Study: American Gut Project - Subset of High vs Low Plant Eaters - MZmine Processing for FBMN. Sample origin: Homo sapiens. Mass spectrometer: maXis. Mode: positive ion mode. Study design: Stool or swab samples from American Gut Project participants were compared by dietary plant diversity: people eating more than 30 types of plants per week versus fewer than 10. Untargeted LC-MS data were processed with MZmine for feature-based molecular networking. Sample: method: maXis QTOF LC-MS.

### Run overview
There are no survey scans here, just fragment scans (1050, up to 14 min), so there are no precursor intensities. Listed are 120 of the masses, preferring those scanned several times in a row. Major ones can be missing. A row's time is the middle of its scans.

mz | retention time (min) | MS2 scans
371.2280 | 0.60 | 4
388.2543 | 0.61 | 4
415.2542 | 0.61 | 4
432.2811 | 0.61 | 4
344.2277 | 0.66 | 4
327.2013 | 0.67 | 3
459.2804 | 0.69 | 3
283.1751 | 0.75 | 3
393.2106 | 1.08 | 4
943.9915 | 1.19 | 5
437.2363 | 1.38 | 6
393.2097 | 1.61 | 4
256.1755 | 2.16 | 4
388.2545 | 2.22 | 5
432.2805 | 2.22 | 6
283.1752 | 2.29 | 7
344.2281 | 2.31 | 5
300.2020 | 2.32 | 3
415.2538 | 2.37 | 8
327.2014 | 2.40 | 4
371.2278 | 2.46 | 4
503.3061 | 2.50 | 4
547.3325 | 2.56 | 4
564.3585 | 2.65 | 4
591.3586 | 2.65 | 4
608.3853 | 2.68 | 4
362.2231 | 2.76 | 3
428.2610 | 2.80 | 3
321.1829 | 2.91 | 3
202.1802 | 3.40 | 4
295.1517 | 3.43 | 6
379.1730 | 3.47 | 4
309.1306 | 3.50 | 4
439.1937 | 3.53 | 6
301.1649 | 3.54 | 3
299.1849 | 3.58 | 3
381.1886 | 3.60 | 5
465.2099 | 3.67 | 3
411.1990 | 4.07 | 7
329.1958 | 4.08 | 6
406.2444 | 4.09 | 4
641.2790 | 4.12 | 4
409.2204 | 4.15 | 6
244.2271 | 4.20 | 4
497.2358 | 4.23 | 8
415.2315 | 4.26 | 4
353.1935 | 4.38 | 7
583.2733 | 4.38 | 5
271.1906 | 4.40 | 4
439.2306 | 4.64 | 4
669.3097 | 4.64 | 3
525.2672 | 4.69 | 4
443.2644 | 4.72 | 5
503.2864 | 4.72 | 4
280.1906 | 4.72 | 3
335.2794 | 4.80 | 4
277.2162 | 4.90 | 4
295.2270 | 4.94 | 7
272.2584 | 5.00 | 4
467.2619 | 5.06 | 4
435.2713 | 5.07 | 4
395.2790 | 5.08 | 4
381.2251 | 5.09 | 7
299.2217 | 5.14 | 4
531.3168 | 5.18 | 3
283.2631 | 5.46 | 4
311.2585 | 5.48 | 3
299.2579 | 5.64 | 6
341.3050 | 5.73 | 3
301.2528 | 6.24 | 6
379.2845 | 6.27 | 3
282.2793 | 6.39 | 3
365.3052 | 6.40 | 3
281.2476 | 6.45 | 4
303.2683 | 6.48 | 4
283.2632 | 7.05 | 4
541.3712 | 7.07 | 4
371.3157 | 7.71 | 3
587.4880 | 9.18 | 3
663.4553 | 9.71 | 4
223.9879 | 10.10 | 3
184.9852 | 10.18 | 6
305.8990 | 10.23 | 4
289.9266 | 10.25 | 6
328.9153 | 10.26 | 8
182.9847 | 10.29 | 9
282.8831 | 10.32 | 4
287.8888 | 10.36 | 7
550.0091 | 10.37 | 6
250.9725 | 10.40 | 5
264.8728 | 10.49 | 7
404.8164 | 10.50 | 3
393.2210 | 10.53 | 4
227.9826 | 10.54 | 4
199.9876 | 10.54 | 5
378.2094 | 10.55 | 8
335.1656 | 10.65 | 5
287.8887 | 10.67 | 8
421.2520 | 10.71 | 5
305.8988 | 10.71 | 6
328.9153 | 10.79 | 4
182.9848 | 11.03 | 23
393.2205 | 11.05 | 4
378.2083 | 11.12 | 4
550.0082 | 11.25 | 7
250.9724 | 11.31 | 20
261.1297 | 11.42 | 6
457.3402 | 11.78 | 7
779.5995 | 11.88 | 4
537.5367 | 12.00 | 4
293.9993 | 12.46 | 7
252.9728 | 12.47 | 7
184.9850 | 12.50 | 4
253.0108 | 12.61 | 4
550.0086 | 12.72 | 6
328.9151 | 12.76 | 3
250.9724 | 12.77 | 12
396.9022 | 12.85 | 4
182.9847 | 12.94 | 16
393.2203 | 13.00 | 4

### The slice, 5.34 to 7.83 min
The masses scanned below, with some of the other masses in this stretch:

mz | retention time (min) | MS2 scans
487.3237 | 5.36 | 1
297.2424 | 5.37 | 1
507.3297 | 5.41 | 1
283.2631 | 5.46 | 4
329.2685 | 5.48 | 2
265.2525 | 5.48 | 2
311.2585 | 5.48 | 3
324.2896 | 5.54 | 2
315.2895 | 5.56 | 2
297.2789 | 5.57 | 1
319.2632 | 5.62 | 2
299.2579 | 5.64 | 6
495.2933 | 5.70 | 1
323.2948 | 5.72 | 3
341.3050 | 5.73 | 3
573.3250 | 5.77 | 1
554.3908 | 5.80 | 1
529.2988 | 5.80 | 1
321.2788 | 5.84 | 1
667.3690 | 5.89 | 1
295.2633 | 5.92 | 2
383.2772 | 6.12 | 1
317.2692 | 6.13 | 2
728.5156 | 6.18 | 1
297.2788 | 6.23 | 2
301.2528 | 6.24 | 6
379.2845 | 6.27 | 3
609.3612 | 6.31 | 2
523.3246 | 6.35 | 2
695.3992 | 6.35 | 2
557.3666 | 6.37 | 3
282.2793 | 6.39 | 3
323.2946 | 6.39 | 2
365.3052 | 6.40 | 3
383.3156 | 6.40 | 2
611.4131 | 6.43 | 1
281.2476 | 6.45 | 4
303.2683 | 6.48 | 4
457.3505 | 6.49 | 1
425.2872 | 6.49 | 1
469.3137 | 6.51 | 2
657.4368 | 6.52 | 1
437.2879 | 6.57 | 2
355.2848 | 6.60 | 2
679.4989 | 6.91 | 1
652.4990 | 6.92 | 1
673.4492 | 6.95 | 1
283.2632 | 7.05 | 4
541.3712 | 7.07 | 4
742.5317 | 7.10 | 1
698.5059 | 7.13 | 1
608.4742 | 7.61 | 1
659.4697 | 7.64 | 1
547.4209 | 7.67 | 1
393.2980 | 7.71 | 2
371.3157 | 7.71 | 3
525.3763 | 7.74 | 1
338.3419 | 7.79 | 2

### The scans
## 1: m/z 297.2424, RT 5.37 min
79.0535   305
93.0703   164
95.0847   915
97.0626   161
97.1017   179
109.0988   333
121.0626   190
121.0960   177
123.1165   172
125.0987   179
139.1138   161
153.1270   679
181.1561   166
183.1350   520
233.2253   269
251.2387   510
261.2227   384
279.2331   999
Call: Ion formula C18H33O3+; adduct and structure open.

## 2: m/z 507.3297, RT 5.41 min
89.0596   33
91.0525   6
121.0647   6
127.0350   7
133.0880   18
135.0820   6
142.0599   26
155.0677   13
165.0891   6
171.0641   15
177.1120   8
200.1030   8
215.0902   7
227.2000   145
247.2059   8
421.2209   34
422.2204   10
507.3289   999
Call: Likely formula C27H48O7 ([M+Na]+, ion C27H48NaO7+). Confidence 0.95.
Structure candidates for C27H48O7 [M+Na]+, most likely first:
- CCCCCCC(C)(C)c1ccc(OCCOCCOCCOCCOCCOCCO)cc1 49%
- CCC(C)CCC(CC)c1ccc(OCCOCCOCCOCCOCCOCCO)cc1 4%
- CCC(C)(C)CC(C)(C)c1ccc(OCCOCCOCCOCCOCCOCCO)cc1 (in silico) 3%
- not listed 44%
Peak assignments:
- 155.0677 C6H12NaO3+
- 171.0641 C8H11O4+
- 215.0902 C10H15O5+
- 227.2000 C14H27O2+
- 507.3289 precursor

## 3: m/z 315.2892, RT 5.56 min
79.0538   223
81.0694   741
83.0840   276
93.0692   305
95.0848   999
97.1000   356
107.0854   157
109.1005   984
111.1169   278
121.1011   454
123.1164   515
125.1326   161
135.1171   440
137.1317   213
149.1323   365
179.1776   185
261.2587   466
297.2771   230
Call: Level 3: related to the [M+H]+ ion of Lactobacillic acid, CCCCCCC1CC1CCCCCCCCCC(=O)O, with +H2O (+18.0106 Da). Ion formula C19H39O3+. Probably water added: a hydrated form, or a less dehydrated ion of the same compound; the site is not known. The link is tentative.
Peak assignments:
- 79.0538 C6H7+
- 81.0694 C6H9+
- 93.0692 C7H9+
- 95.0848 C7H11+
- 97.1000 C7H13+
- 107.0854 C8H11+
- 109.1005 C8H13+
- 111.1169 C8H15+
- 121.1011 C9H13+
- 123.1164 C9H15+
- 125.1326 C9H17+
- 135.1171 C10H15+
- 137.1317 C10H17+
- 149.1323 C11H17+
- 297.2771 C19H37O2+ (H2O lost)

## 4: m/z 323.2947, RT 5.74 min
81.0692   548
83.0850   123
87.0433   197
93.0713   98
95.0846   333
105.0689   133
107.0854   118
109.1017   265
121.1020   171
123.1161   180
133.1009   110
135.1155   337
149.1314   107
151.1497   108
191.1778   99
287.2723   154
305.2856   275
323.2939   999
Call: Ion formula C21H39O2+; adduct and structure open. Confidence 0.99.
Peak assignments:
- 81.0692 C6H9+
- 83.0850 C6H11+
- 87.0433 C4H7O2+
- 95.0846 C7H11+
- 105.0689 C8H9+
- 107.0854 C8H11+
- 109.1017 C8H13+
- 123.1161 C9H15+
- 133.1009 C10H13+
- 135.1155 C10H15+
- 149.1314 C11H17+
- 191.1778 C14H23+
- 287.2723 C21H35+ (2 H2O lost)
- 323.2939 precursor

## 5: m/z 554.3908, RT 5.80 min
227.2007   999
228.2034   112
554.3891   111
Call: Likely formula C27H52O10 ([M+NH4]+, ion C27H56NO10+).

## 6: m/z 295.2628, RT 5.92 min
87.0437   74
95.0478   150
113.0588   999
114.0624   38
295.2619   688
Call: Ion formula C19H35O2+; adduct and structure open. This ion alone may not settle the call. Confidence 0.97.
Peak assignments:
- 87.0437 C4H7O2+
- 95.0478 C6H7O+
- 113.0588 C6H9O2+
- 295.2619 precursor

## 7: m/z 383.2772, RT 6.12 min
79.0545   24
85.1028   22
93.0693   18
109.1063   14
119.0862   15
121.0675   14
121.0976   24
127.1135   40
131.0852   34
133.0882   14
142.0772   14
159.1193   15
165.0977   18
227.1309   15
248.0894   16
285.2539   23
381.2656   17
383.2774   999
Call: Fragments with one fitting formula: 131.0852 C10H11+, 93.0693 C7H9+.

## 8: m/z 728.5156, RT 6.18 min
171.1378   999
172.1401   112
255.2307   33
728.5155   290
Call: Likely formula C36H70O13 ([M+NH4]+, ion C36H74NO13+). Confidence 0.98.
Structure candidates for C36H70O13 [M+NH4]+, most likely first:
- CCCCCCCC(=O)OCCOCCOCCOCCOCCOCCOCCOCCOCCOCCOC(=O)CCCCCCC 45%
- CCCCCCCC(=O)OCCOCCOCCOCCOCCOCCOCCOCCOCCOCCOC(=O)C(CC)CCCC 15%
- CCCCC(CC)C(=O)OCCOCCOCCOCCOCCOCCOCCOCCOCCOCCOC(=O)C(CC)CCCC 4%
- not listed 36%
Peak assignments:
- 171.1378 C10H19O2+
- 728.5155 precursor

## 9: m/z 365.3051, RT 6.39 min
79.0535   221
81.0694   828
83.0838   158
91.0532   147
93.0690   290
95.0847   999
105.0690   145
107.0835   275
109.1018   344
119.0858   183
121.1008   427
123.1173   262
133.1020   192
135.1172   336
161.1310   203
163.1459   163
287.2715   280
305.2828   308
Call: Ion formula C23H41O3+; adduct and structure open. Confidence 1.00.
Peak assignments:
- 79.0535 C6H7+
- 81.0694 C6H9+
- 91.0532 C7H7+
- 93.0690 C7H9+
- 95.0847 C7H11+
- 105.0690 C8H9+
- 119.0858 C9H11+
- 121.1008 C9H13+
- 123.1173 C9H15+
- 135.1172 C10H15+
- 161.1310 C12H17+
- 287.2715 C21H35+ (C2H6O3 lost)
- 305.2828 C21H37O+ (C2H4O2 lost)

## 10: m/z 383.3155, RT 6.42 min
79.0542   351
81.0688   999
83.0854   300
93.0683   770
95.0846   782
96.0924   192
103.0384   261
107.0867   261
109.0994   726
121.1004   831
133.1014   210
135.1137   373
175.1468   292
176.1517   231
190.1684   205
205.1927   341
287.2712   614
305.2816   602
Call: Ion formula C23H43O4+; adduct and structure open.

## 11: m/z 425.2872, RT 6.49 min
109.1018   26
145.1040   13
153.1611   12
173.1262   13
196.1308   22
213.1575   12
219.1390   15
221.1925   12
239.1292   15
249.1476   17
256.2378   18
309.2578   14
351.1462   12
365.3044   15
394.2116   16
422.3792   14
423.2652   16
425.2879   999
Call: Ion formula probably C22H42NaO6+. This ion alone may not settle the call.

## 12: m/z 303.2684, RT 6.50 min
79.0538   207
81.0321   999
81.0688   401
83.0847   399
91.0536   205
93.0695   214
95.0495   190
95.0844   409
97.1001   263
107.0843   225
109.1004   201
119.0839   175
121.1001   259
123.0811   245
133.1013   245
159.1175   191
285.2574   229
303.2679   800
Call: Ion formula C21H35O+; adduct and structure open. Confidence 1.00.
Structure candidates for C21H34O [M+H]+, most likely first:
- 2-[(8Z,11Z)-heptadeca-8,11-dienyl]furan, CCCCCC=CCC=CCCCCCCCc1ccco1 11%
- not listed 89%
Peak assignments:
- 79.0538 C6H7+
- 81.0688 C6H9+
- 83.0847 C6H11+
- 91.0536 C7H7+
- 93.0695 C7H9+
- 95.0495 C6H7O+
- 95.0844 C7H11+
- 97.1001 C7H13+
- 107.0843 C8H11+
- 109.1004 C8H13+
- 121.1001 C9H13+
- 133.1013 C10H13+
- 285.2574 C21H33+ (H2O lost)
- 303.2679 precursor

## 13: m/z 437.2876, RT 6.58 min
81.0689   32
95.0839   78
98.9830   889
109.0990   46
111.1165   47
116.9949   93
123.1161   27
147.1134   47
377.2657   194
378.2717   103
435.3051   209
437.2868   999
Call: Likely formula C23H42O6 ([M+Na]+, ion C23H42NaO6+). Confidence 0.95.
Structure candidates for C23H42O6 [M+Na]+, most likely first:
- CCCCCCCCCCCCCCC(OC(C)=O)C(COC(C)=O)OC(C)=O (in silico) 7%
- methyl 9,10-diacetyloxyoctadecanoate, CCCCCCCCC(OC(C)=O)C(CCCCCCCC(=O)OC)OC(C)=O 5%
- CCCCCCCCCCCCCC(CC(COC(C)=O)OC(C)=O)OC(C)=O (in silico) 3%
- not listed 85%
Peak assignments:
- 111.1165 C8H15+
- 377.2657 C21H38NaO4+ (C2H4O2 lost)
- 437.2868 precursor

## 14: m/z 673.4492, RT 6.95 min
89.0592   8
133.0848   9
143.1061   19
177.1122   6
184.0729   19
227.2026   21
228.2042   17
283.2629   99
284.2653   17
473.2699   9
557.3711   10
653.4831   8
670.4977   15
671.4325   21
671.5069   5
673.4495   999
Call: Ion formula probably C34H66NaO11+. The call may need more than this one scan. Confidence 0.66.
Structure candidates for C34H66O11 [M+Na]+, most likely first:
- CCCCCCCCCCCCCCCCCC(=O)OCCOCCOCCOCCOCCOCCOCCOCC(=O)O 24%
- not listed 76%
Peak assignments:
- 89.0592 C4H9O2+
- 133.0848 C6H13O3+
- 143.1061 C8H15O2+
- 177.1122 C8H17O4+
- 283.2629 C18H35O2+
- 473.2699 C22H42NaO9+
- 673.4495 precursor

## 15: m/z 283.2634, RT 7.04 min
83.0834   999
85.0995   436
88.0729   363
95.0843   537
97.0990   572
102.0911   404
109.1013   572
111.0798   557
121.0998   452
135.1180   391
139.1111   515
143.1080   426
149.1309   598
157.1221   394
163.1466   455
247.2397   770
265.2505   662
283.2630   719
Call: Ion formula C18H35O2+; adduct and structure open. A better scan would help confirm this.

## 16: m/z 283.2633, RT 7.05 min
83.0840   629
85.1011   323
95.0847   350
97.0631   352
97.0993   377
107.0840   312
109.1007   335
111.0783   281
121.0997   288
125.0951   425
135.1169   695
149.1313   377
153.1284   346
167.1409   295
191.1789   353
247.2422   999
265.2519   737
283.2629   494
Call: Ion formula C18H35O2+; adduct and structure open. A better scan would help confirm this.

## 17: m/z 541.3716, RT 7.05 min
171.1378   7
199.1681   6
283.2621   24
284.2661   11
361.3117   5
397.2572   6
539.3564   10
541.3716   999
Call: Tentatively CCCCCCCCCCCCCCCCCC(=O)OCCOCCOCCOCCOCC(=O)O or a related isomer (C28H54O8, [M+Na]+). A better scan would help confirm this. Confidence 0.68.
Peak assignments:
- 171.1378 C10H19O2+
- 199.1681 C12H23O2+
- 283.2621 C18H35O2+
- 541.3716 precursor

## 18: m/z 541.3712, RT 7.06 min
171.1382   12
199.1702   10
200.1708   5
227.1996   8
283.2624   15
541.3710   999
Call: [M+Na]+ of C28H54O8; probably CCCCCCCCCCCCCCCCCC(=O)OCCOCCOCCOCCOCC(=O)O or a near isomer. A better scan would help confirm this. Confidence 0.70.
Peak assignments:
- 171.1382 C10H19O2+
- 227.1996 C14H27O2+
- 283.2624 C18H35O2+
- 541.3710 precursor

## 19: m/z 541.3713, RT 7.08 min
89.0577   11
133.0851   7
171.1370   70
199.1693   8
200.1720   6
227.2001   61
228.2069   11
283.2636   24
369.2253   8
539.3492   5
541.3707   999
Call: [M+Na]+ of C28H54O8; probably CCCCCCCCCCCCCCCCCC(=O)OCCOCCOCCOCCOCC(=O)O or a near isomer. Confidence 0.70. Likely class: Carboxylic acids and derivatives. A better scan would help confirm this.
Peak assignments:
- 171.1370 C10H19O2+
- 199.1693 C12H23O2+
- 227.2001 C14H27O2+
- 541.3707 precursor

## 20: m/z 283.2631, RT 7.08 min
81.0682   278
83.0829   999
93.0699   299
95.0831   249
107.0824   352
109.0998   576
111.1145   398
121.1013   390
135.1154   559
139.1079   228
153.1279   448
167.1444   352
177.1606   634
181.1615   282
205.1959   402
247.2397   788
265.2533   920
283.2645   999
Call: Not annotated.

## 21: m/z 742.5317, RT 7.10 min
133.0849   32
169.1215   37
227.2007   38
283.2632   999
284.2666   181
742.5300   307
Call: Ion formula probably C37H76NO13+.

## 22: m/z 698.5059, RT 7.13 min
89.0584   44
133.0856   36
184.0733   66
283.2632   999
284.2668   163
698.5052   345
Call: Ion formula probably C35H72NO12+.

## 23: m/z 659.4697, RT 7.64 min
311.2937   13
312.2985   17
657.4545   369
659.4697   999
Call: Likely formula C34H68O10 ([M+Na]+, ion C34H68NaO10+).

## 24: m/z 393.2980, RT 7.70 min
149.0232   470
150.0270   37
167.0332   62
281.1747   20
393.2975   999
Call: Likely formula C22H42O4 ([M+Na]+, ion C22H42NaO4+).

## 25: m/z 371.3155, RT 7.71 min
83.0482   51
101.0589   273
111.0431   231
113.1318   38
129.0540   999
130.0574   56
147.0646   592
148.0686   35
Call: Comes out with scan 24, and together they fit one molecule, C22H42O4, as [M+Na]+ there and [M+H]+ here. [M+H]+ of Di(2-ethylhexyl) adipate (C22H42O4); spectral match. CCCCC(CC)COC(=O)CCCCC(=O)OCC(CC)CCCC.
Peak assignments:
- 101.0589 C5H9O2+
- 111.0431 C6H7O2+
- 129.0540 C6H9O3+
- 147.0646 C6H11O4+

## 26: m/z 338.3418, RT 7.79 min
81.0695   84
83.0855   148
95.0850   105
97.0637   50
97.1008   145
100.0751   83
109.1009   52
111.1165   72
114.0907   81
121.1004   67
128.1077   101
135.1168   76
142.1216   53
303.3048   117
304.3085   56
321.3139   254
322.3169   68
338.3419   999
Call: Likely formula C22H43NO ([M+H]+, ion C22H44NO+). Confidence 0.97.
Peak assignments:
- 81.0695 C6H9+
- 83.0855 C6H11+
- 95.0850 C7H11+
- 97.0637 C6H9O+
- 97.1008 C7H13+
- 100.0751 C5H10NO+
- 109.1009 C8H13+
- 111.1165 C8H15+
- 114.0907 C6H12NO+
- 121.1004 C9H13+
- 135.1168 C10H15+
- 142.1216 C8H16NO+
- 321.3139 C22H41O+ (NH3 lost)
- 338.3419 precursor

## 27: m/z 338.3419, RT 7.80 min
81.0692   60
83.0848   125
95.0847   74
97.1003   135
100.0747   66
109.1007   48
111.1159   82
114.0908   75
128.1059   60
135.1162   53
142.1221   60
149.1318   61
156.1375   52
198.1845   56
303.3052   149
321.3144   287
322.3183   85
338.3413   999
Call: Tentatively the lipid FA 22:1 amide (C22H43NO, [M+H]+). Confidence 0.50.
Peak assignments:
- 81.0692 C6H9+
- 83.0848 C6H11+
- 95.0847 C7H11+
- 97.1003 C7H13+
- 100.0747 C5H10NO+
- 109.1007 C8H13+
- 111.1159 C8H15+
- 114.0908 C6H12NO+
- 128.1059 C7H14NO+
- 135.1162 C10H15+
- 142.1221 C8H16NO+
- 149.1318 C11H17+
- 156.1375 C9H18NO+
- 198.1845 C12H24NO+
- 321.3144 C22H41O+ (NH3 lost)
- 338.3413 precursor

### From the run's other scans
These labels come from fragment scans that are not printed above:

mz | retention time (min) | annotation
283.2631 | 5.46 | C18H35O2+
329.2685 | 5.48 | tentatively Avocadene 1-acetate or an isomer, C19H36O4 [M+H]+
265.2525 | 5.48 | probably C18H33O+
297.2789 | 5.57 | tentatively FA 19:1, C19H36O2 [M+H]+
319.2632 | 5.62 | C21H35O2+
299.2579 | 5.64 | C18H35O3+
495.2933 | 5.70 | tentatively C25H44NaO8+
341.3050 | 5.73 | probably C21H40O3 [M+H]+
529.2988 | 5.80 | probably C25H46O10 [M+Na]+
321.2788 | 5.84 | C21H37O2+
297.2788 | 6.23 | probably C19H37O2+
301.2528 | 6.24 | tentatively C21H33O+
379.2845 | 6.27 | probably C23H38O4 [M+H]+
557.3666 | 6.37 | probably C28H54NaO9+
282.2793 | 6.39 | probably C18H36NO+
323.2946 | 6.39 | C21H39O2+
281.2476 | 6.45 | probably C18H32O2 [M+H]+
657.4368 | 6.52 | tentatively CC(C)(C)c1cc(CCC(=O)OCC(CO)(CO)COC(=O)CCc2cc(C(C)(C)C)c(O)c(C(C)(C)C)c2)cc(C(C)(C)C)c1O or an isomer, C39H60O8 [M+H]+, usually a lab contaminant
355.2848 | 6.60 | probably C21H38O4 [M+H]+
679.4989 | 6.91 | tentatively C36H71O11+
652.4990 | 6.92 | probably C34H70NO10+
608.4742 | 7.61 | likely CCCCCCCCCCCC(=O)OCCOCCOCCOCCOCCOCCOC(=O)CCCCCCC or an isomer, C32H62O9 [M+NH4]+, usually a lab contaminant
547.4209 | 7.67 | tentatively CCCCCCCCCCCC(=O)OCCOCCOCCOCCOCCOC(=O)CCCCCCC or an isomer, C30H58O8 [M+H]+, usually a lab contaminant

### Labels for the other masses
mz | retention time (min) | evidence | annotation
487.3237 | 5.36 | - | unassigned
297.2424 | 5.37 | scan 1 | probably C18H33O3+
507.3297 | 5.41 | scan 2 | probably C27H48O7 [M+Na]+
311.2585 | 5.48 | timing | probably [M+H-H2O]+ of the molecule that gives 329.2685 (tentatively Avocadene 1-acetate or an isomer)
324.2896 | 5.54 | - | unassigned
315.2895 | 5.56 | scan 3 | C19H39O3+
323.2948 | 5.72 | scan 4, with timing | probably [M+H-H2O]+ of the molecule that gives 341.3050 (C21H40O3)
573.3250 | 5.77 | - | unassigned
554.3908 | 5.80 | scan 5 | probably C27H52O10 [M+NH4]+
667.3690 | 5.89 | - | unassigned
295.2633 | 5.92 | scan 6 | probably C19H35O2+
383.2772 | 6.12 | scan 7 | unassigned
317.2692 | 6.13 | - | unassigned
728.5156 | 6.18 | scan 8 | probably C36H70O13 [M+NH4]+
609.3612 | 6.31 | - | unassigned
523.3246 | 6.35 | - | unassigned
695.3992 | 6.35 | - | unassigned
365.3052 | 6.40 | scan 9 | C23H41O3+
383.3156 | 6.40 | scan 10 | probably C23H43O4+
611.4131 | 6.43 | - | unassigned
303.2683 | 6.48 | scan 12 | C21H35O+
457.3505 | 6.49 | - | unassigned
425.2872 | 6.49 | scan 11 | tentatively C22H42NaO6+
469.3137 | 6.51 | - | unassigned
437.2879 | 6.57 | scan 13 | probably C23H42O6 [M+Na]+
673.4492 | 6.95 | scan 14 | tentatively C34H66NaO11+
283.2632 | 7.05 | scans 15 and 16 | probably C18H35O2+
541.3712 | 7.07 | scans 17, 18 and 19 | likely CCCCCCCCCCCCCCCCCC(=O)OCCOCCOCCOCCOCC(=O)O or an isomer, C28H54O8 [M+Na]+, usually a lab contaminant
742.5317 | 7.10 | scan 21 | tentatively C37H76NO13+
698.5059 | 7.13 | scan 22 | tentatively C35H72NO12+
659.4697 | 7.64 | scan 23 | probably C34H68O10 [M+Na]+
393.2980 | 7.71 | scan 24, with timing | probably [M+Na]+ of the molecule that gives 371.3157 (putatively Di(2-ethylhexyl) adipate), usually a lab contaminant
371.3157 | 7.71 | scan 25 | putatively Di(2-ethylhexyl) adipate, C22H42O4 [M+H]+, usually a lab contaminant
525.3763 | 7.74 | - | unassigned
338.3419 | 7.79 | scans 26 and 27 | tentatively FA 22:1 amide, C22H43NO [M+H]+, usually a lab contaminant

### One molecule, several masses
- At 5.48 min, 2 masses probably come from one molecule, tentatively Avocadene 1-acetate or an isomer (C19H36O4): 329.2685 [M+H]+ and 311.2585 [M+H-H2O]+.
- At 5.73 min, 2 masses probably come from one molecule, C21H40O3: 341.3050 [M+H]+ and 323.2948 [M+H-H2O]+.
- At 7.71 min, 2 masses probably come from one molecule, putatively Di(2-ethylhexyl) adipate (C22H42O4), usually a lab contaminant: 371.3157 [M+H]+ and 393.2980 [M+Na]+.